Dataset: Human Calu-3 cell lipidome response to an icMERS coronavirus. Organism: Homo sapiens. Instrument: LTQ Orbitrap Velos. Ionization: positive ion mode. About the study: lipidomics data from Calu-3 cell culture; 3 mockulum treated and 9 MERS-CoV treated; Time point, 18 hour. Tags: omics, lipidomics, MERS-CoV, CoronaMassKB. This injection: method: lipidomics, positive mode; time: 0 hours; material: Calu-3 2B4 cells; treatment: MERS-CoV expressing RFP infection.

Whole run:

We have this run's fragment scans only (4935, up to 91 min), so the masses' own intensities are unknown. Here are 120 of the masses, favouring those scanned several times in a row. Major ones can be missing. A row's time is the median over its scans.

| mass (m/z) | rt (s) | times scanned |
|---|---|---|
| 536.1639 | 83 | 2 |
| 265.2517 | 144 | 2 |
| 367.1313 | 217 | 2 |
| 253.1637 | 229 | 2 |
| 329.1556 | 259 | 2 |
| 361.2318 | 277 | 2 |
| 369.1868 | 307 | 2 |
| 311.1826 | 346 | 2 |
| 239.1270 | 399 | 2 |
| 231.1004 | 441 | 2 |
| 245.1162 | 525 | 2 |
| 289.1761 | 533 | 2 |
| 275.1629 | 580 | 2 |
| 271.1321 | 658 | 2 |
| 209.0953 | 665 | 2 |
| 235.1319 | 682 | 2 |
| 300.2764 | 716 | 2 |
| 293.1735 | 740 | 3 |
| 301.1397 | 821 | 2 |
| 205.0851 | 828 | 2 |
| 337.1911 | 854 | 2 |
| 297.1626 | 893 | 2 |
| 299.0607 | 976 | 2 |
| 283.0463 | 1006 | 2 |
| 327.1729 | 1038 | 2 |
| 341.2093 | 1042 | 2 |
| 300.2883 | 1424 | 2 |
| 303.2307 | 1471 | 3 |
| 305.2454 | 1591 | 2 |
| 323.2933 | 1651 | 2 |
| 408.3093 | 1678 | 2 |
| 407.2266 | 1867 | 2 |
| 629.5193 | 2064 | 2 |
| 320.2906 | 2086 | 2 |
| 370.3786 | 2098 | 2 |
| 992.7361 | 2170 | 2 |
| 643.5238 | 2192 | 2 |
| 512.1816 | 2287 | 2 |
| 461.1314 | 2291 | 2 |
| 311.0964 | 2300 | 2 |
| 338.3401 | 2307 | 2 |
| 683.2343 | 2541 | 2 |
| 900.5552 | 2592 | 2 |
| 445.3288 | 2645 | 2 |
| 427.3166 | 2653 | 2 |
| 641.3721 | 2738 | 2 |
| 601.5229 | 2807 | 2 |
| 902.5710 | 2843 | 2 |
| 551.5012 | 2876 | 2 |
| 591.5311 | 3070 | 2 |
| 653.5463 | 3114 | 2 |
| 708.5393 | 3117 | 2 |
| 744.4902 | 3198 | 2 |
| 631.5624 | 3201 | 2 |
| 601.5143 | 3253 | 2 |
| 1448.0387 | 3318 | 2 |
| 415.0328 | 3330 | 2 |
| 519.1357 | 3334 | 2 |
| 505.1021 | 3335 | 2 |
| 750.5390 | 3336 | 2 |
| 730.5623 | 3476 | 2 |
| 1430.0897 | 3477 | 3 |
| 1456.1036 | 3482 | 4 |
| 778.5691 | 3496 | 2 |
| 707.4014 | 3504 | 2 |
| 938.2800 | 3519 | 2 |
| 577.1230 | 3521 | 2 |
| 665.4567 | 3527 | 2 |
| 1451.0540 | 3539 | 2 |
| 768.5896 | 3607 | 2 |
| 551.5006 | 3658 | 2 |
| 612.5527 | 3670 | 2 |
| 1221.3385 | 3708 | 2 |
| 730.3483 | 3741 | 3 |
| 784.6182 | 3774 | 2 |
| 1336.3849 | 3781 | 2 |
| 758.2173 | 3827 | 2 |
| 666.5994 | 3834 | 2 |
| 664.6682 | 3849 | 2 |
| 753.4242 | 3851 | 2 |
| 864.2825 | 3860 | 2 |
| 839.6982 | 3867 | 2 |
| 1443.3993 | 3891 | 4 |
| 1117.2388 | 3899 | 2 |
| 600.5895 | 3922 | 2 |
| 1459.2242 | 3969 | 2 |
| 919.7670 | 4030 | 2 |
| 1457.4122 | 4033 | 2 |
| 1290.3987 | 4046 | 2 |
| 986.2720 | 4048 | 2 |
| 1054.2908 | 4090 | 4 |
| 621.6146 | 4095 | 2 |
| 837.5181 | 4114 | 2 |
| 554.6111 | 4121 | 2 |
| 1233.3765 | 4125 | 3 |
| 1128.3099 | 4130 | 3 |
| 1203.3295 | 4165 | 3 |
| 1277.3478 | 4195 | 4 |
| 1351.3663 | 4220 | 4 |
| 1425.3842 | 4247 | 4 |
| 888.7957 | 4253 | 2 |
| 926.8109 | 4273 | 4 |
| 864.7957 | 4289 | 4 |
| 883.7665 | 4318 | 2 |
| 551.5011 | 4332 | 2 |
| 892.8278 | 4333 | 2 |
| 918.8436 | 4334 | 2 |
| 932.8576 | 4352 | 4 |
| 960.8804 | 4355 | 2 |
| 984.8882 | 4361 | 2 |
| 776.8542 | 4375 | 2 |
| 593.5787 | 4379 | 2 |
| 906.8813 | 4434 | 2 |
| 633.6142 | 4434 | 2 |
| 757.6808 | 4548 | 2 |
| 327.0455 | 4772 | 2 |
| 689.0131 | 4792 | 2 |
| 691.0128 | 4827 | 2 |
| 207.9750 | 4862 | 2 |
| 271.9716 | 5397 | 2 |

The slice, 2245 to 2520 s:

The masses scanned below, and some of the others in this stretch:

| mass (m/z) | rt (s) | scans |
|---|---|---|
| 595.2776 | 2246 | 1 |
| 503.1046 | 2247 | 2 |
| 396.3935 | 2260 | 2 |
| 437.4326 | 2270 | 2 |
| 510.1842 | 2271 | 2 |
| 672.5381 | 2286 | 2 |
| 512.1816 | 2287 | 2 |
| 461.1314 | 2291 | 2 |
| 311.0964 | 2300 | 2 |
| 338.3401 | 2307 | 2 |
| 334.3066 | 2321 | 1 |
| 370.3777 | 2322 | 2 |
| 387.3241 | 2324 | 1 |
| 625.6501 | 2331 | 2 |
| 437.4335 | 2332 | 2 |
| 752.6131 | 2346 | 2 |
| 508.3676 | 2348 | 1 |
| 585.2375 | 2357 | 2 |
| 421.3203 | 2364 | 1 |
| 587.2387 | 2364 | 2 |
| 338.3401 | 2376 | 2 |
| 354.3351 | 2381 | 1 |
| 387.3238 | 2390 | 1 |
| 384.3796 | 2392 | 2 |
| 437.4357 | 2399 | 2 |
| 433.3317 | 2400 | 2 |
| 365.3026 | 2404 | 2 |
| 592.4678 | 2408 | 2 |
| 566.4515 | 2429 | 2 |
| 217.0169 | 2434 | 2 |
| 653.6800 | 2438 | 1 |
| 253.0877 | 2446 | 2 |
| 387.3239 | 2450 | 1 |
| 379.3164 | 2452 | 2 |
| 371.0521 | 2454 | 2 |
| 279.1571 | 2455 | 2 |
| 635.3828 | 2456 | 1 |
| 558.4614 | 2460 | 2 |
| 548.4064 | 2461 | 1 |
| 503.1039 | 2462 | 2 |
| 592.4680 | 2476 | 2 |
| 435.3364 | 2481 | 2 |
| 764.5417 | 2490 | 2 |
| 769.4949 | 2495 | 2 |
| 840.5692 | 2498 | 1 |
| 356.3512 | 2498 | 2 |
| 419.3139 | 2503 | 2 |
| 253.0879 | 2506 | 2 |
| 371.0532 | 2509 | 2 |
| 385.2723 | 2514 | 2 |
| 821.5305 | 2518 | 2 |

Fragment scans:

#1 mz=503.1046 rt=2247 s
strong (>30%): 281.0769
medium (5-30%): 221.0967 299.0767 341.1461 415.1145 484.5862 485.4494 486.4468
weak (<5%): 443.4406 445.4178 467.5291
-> Likely siloxane background ion. This scan alone may not settle the call. Estimated probability 0.93.

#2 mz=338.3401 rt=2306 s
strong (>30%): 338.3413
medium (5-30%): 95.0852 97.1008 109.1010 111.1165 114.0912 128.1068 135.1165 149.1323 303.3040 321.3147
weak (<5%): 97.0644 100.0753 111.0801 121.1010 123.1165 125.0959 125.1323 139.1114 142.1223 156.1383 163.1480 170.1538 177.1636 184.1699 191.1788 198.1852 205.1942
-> C22H44NO+; most likely C22H43NO as [M+H]+. No structure assigned. Estimated probability 0.96. Likely class: Fatty Acyls.
Peak assignments:
338.3413 = C22H44NO+ precursor
321.3147 = C22H41O+ (NH3 lost)
303.3040 = C22H39+ (H2O + NH3 lost)
198.1852 = C12H24NO+
184.1699 = C11H22NO+
177.1636 = C13H21+
170.1538 = C10H20NO+
163.1480 = C12H19+
156.1383 = C9H18NO+
149.1323 = C11H17+
142.1223 = C8H16NO+
139.1114 = C9H15O+
135.1165 = C10H15+
128.1068 = C7H14NO+
125.1323 = C9H17+
125.0959 = C8H13O+
123.1165 = C9H15+
121.1010 = C9H13+
114.0912 = C6H12NO+
111.1165 = C8H15+
111.0801 = C7H11O+
109.1010 = C8H13+
100.0753 = C5H10NO+
97.1008 = C7H13+
97.0644 = C6H9O+
95.0852 = C7H11+

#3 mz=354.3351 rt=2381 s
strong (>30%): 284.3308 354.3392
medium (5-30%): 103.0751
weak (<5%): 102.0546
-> C22H44NO2+; most likely C22H43NO2 as [M+H]+. No structure assigned. Estimated probability 0.73.
Peak assignments:
354.3392 = C22H44NO2+ precursor
284.3308 = C19H42N+ (C3H2O2 lost)
103.0751 = C5H11O2+

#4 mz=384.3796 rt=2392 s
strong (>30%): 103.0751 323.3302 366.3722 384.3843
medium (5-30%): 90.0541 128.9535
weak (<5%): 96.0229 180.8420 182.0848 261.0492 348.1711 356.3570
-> C24H50NO2+; most likely C24H49NO2 as [M+H]+. No structure assigned. Estimated probability 0.73.
Peak assignments:
384.3843 = C24H50NO2+ precursor
366.3722 = C24H48NO+ (H2O lost)
323.3302 = C22H43O+ (C2H7NO lost)
103.0751 = C5H11O2+
90.0541 = C3H8NO2+
Possible structures for C24H49NO2 [M+H]+ (probability):
0.16 NAE 22:0, CCCCCCCCCCCCCCCCCCCCCC(=O)NCCO
0.84 not listed

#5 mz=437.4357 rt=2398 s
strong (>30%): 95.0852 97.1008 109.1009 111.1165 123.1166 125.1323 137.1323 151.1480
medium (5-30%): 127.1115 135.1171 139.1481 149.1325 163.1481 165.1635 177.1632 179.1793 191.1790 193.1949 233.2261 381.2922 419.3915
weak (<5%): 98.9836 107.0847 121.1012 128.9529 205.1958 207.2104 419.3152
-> C29H57O2+; most likely C29H56O2 as [M+H]+. No structure assigned. Estimated probability 0.86.
Peak assignments:
233.2261 = C17H29+
207.2104 = C15H27+
193.1949 = C14H25+
191.1790 = C14H23+
179.1793 = C13H23+
177.1632 = C13H21+
165.1635 = C12H21+
163.1481 = C12H19+
151.1480 = C11H19+
149.1325 = C11H17+
139.1481 = C10H19+
137.1323 = C10H17+
135.1171 = C10H15+
127.1115 = C8H15O+
125.1323 = C9H17+
123.1166 = C9H15+
121.1012 = C9H13+
111.1165 = C8H15+
109.1009 = C8H13+
97.1008 = C7H13+
95.0852 = C7H11+

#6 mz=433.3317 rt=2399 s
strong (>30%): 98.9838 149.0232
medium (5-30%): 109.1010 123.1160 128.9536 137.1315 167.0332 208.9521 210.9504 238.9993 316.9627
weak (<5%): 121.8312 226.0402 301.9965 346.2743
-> Ion formula probably C27H45O4+.

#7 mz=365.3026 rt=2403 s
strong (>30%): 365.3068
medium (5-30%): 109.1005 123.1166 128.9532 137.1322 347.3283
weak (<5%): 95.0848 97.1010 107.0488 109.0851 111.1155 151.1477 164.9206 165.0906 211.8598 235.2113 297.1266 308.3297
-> Small ions: 151.1477 C11H19+, 137.1322 C10H17+, 123.1166 C9H15+, 109.1005 C8H13+, 107.0488 C7H7O+, 97.1010 C7H13+, 95.0848 C7H11+.

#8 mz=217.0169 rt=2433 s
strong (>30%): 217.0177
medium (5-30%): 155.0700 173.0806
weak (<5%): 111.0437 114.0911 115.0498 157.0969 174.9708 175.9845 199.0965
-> Small ions: 111.0437 C6H7O2+.

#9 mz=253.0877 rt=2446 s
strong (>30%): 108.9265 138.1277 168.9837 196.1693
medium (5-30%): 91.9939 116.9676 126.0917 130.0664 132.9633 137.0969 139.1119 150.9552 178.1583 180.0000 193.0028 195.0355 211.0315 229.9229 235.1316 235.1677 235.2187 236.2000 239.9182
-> Small ions: 139.1119 C9H15O+.

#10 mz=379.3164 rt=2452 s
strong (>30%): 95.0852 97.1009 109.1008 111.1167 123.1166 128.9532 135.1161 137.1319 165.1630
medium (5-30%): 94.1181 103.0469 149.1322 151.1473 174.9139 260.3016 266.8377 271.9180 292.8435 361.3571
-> Formula candidates: C22H44NaO3+ 0.15. Small ions: 165.1630 C12H21+, 151.1473 C11H19+, 149.1322 C11H17+, 137.1319 C10H17+, 135.1161 C10H15+, 123.1166 C9H15+, 111.1167 C8H15+, 109.1008 C8H13+, 97.1009 C7H13+, 95.0852 C7H11+.

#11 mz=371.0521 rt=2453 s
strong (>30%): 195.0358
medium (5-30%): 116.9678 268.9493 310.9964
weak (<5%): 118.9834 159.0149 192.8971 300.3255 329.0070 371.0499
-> Likely metal adduct ion. Estimated probability 0.78.

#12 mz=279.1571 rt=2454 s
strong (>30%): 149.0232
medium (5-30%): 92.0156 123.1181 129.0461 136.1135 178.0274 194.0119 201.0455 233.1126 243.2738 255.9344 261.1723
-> C16H23O4+; most likely C16H22O4 as [M+H]+. No structure assigned.

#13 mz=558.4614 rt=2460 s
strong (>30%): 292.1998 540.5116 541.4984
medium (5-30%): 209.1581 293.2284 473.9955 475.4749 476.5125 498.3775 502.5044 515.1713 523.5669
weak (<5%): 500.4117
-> The ion is C34H60N3O3+. This scan alone may not settle the call.

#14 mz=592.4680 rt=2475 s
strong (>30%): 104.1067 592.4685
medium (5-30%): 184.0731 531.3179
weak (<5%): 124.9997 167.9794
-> C32H67NO6P+; most likely C32H66NO6P as [M+H]+. No structure assigned. Estimated probability 0.98. Likely class: Glycerophospholipids.
Peak assignments:
592.4685 = C32H67NO6P+ precursor
184.0731 = C5H15NO4P+
104.1067 = C5H14NO+

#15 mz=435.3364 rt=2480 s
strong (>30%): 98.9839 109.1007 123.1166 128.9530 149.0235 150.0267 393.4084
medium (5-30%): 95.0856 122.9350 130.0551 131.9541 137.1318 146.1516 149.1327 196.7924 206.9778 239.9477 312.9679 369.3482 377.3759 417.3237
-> Small ions: 149.1327 C11H17+, 137.1318 C10H17+, 123.1166 C9H15+, 109.1007 C8H13+, 95.0856 C7H11+.

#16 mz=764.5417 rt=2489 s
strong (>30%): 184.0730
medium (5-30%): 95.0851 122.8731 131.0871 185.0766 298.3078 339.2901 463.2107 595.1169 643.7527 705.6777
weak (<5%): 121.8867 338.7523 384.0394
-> Ion formula probably C40H79NO10P+. Estimated probability 0.65. Likely class: Glycerophospholipids.
Peak assignments:
339.2901 = C21H39O3+
184.0730 = C5H15NO4P+
95.0851 = C7H11+

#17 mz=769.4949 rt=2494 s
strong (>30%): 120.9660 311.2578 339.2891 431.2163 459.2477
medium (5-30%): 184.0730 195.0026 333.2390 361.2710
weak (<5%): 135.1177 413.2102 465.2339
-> Ion formula probably C40H75NaO10P+. Estimated probability 0.69. Likely class: Glycerophospholipids.
Peak assignments:
431.2163 = C19H37NaO7P+
361.2710 = C21H38NaO3+
339.2891 = C21H39O3+
333.2390 = C19H34NaO3+
311.2578 = C19H35O3+
195.0026 = C3H9NaO6P+

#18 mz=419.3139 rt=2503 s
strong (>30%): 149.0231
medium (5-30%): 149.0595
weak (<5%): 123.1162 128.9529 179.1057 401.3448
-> C26H43O4+; most likely C26H42O4 as [M+H]+. No structure assigned. Estimated probability 0.87. Likely class: Benzene and substituted derivatives.
Peak assignments:
149.0595 = C9H9O2+
149.0231 = C8H5O3+

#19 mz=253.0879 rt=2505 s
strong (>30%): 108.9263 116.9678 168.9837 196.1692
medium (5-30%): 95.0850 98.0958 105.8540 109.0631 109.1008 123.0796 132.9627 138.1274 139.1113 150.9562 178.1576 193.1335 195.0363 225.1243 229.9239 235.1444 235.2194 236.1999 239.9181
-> Small ions: 109.1008 C8H13+, 95.0850 C7H11+.

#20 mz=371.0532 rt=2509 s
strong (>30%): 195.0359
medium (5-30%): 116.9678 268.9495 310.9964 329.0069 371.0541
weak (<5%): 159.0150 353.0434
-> Likely metal adduct ion. Estimated probability 0.78.

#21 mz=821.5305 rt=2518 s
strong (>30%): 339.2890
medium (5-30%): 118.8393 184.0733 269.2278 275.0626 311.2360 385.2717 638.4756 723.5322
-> C46H78O10P+; most likely C46H77O10P as [M+H]+. No structure assigned. Estimated probability 0.77. Likely class: Glycerophospholipids.
Peak assignments:
723.5322 = C42H76O7P+ (C4H2O3 lost)
339.2890 = C21H39O3+
311.2360 = C22H31O+

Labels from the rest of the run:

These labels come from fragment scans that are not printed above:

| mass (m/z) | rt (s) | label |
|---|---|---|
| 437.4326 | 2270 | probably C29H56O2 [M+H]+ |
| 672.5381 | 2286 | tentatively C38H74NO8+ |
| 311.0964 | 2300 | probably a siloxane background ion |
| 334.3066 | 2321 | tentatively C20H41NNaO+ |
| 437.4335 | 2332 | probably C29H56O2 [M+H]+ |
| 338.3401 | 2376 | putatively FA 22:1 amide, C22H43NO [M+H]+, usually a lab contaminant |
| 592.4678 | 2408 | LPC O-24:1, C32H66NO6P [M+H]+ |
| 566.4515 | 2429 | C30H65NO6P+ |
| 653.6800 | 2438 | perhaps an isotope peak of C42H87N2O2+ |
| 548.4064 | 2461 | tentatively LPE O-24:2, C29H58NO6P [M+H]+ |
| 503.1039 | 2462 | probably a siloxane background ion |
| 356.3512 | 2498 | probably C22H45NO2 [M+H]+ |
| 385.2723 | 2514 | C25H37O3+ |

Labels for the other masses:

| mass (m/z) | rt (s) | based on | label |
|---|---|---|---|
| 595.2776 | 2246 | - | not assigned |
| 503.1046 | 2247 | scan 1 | probably a siloxane background ion |
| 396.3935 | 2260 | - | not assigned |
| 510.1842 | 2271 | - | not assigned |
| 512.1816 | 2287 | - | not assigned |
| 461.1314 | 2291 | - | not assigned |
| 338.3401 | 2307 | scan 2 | probably C22H43NO [M+H]+ |
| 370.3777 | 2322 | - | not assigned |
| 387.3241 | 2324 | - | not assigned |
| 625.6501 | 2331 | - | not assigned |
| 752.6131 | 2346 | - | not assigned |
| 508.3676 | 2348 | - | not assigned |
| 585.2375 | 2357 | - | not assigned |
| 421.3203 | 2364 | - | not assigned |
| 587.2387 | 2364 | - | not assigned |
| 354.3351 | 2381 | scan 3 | probably C22H43NO2 [M+H]+ |
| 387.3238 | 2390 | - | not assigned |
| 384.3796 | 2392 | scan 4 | probably C24H49NO2 [M+H]+ |
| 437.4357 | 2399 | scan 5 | probably C29H56O2 [M+H]+ |
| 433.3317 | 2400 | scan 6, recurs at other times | tentatively C27H45O4+ (perhaps background, or a peak's tail) |
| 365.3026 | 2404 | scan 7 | not assigned |
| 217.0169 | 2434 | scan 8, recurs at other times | not assigned (perhaps background, or a peak's tail) |
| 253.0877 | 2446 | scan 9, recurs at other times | not assigned (perhaps background, or a peak's tail) |
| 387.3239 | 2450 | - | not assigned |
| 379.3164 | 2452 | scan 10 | not assigned |
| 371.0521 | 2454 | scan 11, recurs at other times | probably a metal adduct ion (perhaps background, or a peak's tail) |
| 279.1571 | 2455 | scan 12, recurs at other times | probably C16H22O4 [M+H]+ (perhaps background, or a peak's tail) |
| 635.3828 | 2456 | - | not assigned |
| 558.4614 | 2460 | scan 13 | probably C34H60N3O3+ |
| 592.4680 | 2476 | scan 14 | probably C32H66NO6P [M+H]+ |
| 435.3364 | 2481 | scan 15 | not assigned |
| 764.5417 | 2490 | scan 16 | tentatively C40H79NO10P+ |
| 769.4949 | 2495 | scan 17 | tentatively C40H75NaO10P+ |
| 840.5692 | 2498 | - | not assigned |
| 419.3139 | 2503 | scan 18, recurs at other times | probably C26H42O4 [M+H]+ (perhaps background, or a peak's tail) |
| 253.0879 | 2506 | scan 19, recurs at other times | not assigned (perhaps background, or a peak's tail) |
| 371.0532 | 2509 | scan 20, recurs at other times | probably a metal adduct ion (perhaps background, or a peak's tail) |
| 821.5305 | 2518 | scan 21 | probably C46H77O10P [M+H]+ |